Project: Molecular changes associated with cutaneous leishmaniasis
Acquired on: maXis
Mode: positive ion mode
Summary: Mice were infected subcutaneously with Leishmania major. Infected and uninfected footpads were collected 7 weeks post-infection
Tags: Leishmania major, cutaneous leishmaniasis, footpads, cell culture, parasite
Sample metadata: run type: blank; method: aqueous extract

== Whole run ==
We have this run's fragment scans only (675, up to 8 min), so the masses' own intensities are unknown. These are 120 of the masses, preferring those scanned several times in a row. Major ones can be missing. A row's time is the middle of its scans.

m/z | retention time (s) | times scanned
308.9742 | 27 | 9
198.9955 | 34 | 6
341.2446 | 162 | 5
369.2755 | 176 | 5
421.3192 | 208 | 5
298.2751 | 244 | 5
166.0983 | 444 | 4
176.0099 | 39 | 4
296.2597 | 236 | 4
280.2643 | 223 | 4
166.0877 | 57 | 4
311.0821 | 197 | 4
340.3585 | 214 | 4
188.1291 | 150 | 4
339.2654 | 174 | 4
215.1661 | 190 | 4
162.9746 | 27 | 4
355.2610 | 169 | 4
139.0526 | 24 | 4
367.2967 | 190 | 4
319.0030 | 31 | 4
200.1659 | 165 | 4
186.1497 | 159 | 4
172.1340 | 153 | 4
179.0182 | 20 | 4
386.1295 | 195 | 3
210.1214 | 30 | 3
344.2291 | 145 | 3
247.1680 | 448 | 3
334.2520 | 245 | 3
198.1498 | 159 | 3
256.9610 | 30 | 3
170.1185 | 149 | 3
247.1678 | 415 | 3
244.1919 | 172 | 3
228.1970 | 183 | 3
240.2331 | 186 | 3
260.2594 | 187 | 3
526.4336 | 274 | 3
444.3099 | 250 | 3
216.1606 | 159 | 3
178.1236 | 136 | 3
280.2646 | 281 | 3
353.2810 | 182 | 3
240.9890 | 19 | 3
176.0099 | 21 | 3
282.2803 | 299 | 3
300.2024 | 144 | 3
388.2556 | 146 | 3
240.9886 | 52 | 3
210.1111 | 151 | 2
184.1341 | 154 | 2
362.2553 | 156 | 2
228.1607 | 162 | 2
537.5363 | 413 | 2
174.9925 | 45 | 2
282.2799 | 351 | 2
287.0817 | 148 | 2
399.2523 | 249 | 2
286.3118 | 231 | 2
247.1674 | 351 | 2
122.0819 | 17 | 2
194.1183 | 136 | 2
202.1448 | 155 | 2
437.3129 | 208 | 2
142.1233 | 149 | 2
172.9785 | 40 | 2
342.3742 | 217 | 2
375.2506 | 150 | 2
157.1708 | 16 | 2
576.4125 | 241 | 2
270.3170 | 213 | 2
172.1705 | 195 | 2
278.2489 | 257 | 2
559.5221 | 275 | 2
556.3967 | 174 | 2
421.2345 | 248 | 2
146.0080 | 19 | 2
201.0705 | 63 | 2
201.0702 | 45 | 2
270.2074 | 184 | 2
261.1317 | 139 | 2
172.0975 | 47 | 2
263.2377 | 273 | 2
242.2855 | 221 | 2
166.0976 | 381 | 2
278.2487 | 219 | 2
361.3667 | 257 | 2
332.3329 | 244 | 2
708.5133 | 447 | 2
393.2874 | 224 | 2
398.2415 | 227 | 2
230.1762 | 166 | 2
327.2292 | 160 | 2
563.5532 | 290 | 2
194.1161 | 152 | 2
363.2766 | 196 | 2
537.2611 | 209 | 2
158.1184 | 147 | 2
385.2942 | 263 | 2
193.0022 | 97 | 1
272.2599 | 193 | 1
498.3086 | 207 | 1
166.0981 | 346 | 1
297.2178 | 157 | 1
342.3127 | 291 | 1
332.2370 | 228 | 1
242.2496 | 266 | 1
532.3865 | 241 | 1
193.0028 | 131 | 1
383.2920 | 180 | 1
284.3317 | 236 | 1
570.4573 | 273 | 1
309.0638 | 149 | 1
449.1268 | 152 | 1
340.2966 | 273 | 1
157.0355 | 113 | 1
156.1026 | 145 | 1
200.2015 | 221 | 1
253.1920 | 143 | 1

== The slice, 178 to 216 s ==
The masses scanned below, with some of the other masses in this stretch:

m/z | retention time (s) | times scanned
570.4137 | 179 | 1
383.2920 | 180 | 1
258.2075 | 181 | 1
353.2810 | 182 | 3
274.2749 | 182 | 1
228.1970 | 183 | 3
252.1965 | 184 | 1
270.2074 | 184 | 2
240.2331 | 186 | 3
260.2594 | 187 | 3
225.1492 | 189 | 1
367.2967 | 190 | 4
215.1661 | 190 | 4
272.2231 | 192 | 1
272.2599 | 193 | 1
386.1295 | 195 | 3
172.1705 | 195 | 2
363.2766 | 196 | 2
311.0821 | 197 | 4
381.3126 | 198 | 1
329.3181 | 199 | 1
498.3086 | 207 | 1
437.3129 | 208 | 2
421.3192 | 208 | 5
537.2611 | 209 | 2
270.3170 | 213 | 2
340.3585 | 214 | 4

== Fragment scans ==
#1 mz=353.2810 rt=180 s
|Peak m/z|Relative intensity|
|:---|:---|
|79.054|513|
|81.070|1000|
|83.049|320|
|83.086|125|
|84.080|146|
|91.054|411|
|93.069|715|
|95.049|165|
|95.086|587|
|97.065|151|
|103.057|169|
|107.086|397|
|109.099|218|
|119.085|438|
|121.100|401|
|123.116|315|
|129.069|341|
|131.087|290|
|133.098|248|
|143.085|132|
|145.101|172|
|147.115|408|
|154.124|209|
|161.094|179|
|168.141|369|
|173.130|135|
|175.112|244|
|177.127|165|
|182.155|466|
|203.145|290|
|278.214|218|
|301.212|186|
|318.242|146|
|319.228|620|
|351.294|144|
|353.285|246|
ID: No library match. Ranked ion formulas (unconfirmed): C20H37N2O3+ 0.41. Precursor loses H2O + NH3 to 318.242. Fragments with one fitting formula: 84.080 C5H10N+, 83.086 C6H11+.

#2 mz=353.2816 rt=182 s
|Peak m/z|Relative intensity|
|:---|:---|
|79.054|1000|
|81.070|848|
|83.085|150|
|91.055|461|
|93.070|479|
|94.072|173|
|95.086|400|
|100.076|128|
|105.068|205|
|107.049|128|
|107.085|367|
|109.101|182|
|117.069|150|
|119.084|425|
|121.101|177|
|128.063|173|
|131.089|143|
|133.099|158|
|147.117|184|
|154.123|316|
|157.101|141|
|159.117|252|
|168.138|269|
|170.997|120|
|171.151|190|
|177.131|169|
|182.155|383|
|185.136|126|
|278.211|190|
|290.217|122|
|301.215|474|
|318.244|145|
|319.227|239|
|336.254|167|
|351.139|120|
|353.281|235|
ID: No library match. Ranked ion formulas (unconfirmed): C20H37N2O3+ 0.80. The first would be C20H36N2O3 as [M+H]+. Under C20H37N2O3+: fragment formulas: 336.254 C20H34NO3+, 318.244 C20H32NO2+, 278.211 C17H28NO2+, 182.155 C11H20NO+, 171.151 C9H19N2O+, 168.138 C10H18NO+, 159.117 C12H15+, 157.101 C12H13+, 154.123 C9H16NO+, 147.117 C11H15+, 133.099 C5H13N2O2+, 121.101 C9H13+, 119.084 C9H11+, 117.069 C9H9+, 109.101 C8H13+, 107.085 C8H11+, 107.049 C7H7O+, 100.076 C5H10NO+, 95.086 C7H11+, 93.070 C7H9+, 91.055 C7H7+, 83.085 C6H11+, 81.070 C6H9+, 79.054 C6H7+. Precursor loses NH3 to 336.254, H2O + NH3 to 318.244.

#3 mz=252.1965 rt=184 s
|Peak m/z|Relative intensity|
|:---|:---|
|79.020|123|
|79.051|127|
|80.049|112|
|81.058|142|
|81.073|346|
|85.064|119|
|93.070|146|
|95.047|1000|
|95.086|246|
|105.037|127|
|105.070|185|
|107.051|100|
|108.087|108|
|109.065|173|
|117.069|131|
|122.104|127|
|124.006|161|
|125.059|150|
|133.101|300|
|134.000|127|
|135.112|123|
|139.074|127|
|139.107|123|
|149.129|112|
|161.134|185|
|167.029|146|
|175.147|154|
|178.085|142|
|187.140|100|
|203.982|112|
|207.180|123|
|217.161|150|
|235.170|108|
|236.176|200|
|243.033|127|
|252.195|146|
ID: Best ion formula, uncertain: C15H26NO2+. Some main peaks are unassigned, so the spectrum may be mixed.

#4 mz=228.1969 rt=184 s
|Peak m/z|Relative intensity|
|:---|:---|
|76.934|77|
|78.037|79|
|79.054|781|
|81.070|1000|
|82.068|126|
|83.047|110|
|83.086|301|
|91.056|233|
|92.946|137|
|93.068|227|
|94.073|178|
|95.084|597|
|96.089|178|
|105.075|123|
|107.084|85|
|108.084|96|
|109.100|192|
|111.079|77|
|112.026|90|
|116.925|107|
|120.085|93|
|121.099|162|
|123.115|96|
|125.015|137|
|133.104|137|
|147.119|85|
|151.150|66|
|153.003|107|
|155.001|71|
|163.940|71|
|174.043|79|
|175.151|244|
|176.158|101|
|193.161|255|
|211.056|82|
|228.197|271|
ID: Ion formula C13H26NO2+; adduct and structure open. A better scan would help confirm this.
Assigned peaks: 79.054 C6H7+; 81.070 C6H9+; 83.047 C5H7O+; 83.086 C6H11+; 109.100 C8H13+; 111.079 C7H11O+; 123.115 C9H15+; 147.119 C11H15+; 151.150 C11H19+ loss of C2H7NO2; 193.161 C13H21O+ loss of H2O + NH3; 228.197 C13H26NO2+ precursor

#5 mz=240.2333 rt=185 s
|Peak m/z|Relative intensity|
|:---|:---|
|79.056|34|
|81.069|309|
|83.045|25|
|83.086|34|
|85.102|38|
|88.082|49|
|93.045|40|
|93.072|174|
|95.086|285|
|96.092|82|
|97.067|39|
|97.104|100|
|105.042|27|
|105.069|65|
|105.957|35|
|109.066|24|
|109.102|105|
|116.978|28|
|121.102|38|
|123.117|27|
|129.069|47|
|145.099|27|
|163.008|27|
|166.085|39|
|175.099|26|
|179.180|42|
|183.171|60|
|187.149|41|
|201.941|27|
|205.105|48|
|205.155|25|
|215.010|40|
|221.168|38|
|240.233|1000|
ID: Best ion formula, uncertain: C15H30NO+.
Assigned peaks: 79.056 C6H7+; 81.069 C6H9+; 83.086 C6H11+; 85.102 C6H13+; 93.072 C7H9+; 95.086 C7H11+; 105.069 C8H9+; 109.066 C7H9O+; 109.102 C8H13+; 121.102 C9H13+; 123.117 C9H15+; 179.180 C13H23+ loss of C2H7NO; 240.233 C15H30NO+ precursor

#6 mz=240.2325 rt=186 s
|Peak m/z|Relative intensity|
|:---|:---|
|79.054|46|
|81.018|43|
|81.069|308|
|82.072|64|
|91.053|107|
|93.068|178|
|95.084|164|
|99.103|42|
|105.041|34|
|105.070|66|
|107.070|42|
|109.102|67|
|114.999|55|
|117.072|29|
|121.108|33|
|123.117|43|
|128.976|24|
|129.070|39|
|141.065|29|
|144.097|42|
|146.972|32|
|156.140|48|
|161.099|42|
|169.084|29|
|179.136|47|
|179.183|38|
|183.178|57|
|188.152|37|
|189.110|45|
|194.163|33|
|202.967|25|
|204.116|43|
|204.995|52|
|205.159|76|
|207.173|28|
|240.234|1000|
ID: Best ion formula, uncertain: C15H30NO+.

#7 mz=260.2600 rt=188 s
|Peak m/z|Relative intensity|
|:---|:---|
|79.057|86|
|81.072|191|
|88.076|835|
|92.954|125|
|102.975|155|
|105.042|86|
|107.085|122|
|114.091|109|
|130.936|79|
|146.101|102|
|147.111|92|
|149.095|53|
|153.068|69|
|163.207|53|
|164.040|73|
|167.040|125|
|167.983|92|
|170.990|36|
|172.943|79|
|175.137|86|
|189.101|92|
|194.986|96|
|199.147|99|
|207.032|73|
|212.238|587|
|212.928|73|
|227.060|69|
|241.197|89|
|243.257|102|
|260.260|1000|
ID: Best ion formula, uncertain: C15H34NO2+.
Assigned peaks: 81.072 C6H9+; 88.076 C4H10NO+; 107.085 C8H11+; 114.091 C6H12NO+; 212.238 C14H30N+ loss of CH4O2; 260.260 C15H34NO2+ precursor
Chance of each structure for C15H30O2 [M+NH4]+: Methyl tetradecanoate, CCCCCCCCCCCCCC(=O)OC (0.24); Pentadecanoic acid, CCCCCCCCCCCCCCC(=O)O (0.05); not listed (0.71)

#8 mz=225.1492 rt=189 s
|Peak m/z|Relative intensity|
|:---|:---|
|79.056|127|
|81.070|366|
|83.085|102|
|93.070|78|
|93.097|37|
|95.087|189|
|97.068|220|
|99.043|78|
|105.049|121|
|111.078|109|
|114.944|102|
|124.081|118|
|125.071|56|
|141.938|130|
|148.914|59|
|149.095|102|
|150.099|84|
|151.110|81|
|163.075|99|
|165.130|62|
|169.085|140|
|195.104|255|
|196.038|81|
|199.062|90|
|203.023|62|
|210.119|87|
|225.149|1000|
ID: Best ion formula, uncertain: C13H21O3+.
Assigned peaks: 79.056 C6H7+; 81.070 C6H9+; 83.085 C6H11+; 93.070 C7H9+; 95.087 C7H11+; 99.043 C5H7O2+; 149.095 C10H13O+ loss of C3H8O2; 163.075 C10H11O2+; 169.085 C9H13O3+ loss of C4H8; 195.104 C11H15O3+ loss of C2H6; 225.149 C13H21O3+ precursor

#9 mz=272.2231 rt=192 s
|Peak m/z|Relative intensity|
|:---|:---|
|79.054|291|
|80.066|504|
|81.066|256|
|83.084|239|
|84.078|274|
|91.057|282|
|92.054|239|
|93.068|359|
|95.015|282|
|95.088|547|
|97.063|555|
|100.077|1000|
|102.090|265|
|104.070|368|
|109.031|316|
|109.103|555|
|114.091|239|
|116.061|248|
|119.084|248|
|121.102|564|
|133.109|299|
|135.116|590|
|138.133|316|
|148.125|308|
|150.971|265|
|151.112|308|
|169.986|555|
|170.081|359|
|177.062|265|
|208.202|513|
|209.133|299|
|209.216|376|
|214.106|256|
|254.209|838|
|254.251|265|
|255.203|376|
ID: Ion formula C15H30NO3+; adduct and structure open.

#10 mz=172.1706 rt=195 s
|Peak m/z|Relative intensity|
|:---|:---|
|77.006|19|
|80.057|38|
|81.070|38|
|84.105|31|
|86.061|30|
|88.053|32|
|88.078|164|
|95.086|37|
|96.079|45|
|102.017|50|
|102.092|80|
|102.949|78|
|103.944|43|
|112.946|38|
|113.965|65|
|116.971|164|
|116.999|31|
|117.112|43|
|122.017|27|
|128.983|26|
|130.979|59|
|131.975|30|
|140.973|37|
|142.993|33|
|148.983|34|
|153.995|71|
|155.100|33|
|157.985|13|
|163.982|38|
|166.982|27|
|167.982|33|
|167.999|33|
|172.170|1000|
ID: Best ion formula, uncertain: C10H22NO+. A better scan would help confirm this.

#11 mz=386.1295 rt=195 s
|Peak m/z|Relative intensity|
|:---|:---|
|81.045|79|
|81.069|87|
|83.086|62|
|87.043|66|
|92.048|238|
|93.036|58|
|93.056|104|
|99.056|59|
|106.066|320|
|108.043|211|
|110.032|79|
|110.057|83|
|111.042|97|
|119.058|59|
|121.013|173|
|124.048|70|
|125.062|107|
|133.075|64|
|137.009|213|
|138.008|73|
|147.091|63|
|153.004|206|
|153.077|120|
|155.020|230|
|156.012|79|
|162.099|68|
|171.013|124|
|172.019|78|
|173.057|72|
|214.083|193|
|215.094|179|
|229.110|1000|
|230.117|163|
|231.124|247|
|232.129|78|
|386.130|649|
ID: Best ion formula, uncertain: C18H20N5O3S+.
Assigned peaks: 81.045 C4H5N2+; 81.069 C6H9+; 83.086 C6H11+; 93.036 C3H9OS+; 93.056 C3H9O3+; 99.056 C4H7N2O+; 106.066 C7H8N+; 121.013 C4HN4O+; 125.062 C7H9O2+; 133.075 C8H9N2+; 137.009 C4HN4O2+; 147.091 C9H11N2+; 153.004 C4HN4O3+; 153.077 C6H9N4O+; 155.020 C4H3N4O3+; 156.012 C6H6NO2S+; 171.013 C7H7O3S+; 215.094 C11H11N4O+; 230.117 C14H16NO2+; 231.124 C12H15N4O+; 386.130 C18H20N5O3S+ precursor

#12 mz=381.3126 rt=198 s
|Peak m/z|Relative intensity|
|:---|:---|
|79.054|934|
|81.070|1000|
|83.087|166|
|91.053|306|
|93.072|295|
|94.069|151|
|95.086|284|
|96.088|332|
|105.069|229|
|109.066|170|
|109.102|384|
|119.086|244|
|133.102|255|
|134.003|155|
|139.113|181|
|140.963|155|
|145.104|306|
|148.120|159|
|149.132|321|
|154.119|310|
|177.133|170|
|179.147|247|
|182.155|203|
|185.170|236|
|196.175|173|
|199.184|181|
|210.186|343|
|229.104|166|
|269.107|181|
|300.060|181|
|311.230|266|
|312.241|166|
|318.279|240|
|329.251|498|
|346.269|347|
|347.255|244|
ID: Best ion formula, uncertain: C22H41N2O3+. A better scan would help confirm this.
Assigned peaks: 79.054 C6H7+; 81.070 C6H9+; 83.087 C6H11+; 91.053 C7H7+; 93.072 C7H9+; 95.086 C7H11+; 105.069 C8H9+; 109.066 C7H9O+; 109.102 C8H13+; 119.086 C9H11+; 133.102 C10H13+; 139.113 C9H15O+; 149.132 C11H17+; 182.155 C11H20NO+; 210.186 C13H24NO+; 311.230 C17H31N2O3+ loss of C5H10; 318.279 C21H36NO+ loss of CH5NO2

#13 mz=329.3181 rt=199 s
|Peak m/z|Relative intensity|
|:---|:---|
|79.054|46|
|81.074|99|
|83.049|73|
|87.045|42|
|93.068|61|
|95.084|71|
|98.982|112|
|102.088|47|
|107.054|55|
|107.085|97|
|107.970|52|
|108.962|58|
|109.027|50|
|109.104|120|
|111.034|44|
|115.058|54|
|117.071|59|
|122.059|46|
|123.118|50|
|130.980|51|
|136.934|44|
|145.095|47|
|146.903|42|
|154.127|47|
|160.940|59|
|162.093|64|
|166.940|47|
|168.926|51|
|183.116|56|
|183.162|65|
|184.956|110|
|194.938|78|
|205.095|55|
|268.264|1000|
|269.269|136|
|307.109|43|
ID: Best ion formula, uncertain: C19H41N2O2+.
Assigned peaks: 79.054 C6H7+; 83.049 C5H7O+; 87.045 C4H7O2+; 93.068 C2H9N2O2+; 95.084 C7H11+; 107.085 C8H11+; 117.071 C9H9+; 123.118 C9H15+; 268.264 C17H34NO+ loss of C2H7NO
Chance of each structure for C19H40N2O2 [M+H]+: N,N-dimethyl-3-(tetradecanoylamino)propan-1-amine oxide, CCCCCCCCCCCCCC(=O)NCCC[N+](C)(C)[O-] (0.38); not listed (0.62)

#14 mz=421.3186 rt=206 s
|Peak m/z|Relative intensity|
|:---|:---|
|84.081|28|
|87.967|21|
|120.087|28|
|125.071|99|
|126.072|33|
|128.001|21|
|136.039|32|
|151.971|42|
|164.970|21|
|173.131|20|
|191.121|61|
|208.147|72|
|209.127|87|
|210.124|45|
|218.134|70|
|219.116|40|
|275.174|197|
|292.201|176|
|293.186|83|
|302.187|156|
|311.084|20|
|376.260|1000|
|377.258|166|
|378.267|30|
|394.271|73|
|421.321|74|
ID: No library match. Ranked ion formulas (unconfirmed): C23H41N4O3+ 0.12. Precursor loses C2H7N to 376.260.

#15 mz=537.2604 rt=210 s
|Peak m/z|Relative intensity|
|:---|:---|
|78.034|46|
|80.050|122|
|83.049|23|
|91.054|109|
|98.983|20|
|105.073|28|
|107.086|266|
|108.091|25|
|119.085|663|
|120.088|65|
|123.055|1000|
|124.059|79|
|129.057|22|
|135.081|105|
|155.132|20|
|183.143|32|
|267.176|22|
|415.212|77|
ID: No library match. Ranked ion formulas (unconfirmed): C30H37N2O7+ 0.09. Fragments with one fitting formula: 80.050 C5H6N+.

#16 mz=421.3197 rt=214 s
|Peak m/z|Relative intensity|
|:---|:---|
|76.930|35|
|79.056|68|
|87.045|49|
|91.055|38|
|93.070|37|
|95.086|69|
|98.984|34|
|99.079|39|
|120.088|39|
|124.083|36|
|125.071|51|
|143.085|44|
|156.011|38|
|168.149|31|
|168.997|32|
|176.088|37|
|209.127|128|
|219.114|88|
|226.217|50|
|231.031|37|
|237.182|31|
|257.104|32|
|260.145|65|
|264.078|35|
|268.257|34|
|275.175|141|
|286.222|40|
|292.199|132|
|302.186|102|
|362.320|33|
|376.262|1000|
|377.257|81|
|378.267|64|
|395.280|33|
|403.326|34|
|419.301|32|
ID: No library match. No formula scored well. Precursor loses C2H7N to 376.262. Fragments with one fitting formula: 79.056 C6H7+.

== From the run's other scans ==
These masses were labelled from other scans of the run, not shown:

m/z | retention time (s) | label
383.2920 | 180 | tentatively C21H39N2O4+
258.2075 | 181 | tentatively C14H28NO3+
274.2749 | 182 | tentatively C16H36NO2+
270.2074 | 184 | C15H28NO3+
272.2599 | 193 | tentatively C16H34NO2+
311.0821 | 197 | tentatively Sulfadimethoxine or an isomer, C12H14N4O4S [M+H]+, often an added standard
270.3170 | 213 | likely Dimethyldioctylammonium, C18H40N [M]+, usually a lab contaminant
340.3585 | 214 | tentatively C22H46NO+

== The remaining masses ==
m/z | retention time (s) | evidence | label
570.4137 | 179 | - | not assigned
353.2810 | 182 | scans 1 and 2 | not assigned
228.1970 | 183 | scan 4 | probably C13H26NO2+
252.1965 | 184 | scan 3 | tentatively C15H26NO2+ (the spectrum may be mixed)
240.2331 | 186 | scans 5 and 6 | tentatively C15H30NO+
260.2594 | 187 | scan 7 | tentatively C15H34NO2+
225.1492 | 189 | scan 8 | tentatively C13H21O3+
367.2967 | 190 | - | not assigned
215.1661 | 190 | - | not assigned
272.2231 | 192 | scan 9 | probably C15H30NO3+
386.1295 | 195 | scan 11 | tentatively C18H20N5O3S+
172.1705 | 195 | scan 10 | tentatively C10H22NO+
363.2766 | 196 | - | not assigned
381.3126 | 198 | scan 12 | tentatively C22H41N2O3+
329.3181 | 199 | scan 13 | tentatively C19H41N2O2+
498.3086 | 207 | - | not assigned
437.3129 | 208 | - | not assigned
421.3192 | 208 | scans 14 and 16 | not assigned
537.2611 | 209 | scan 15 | not assigned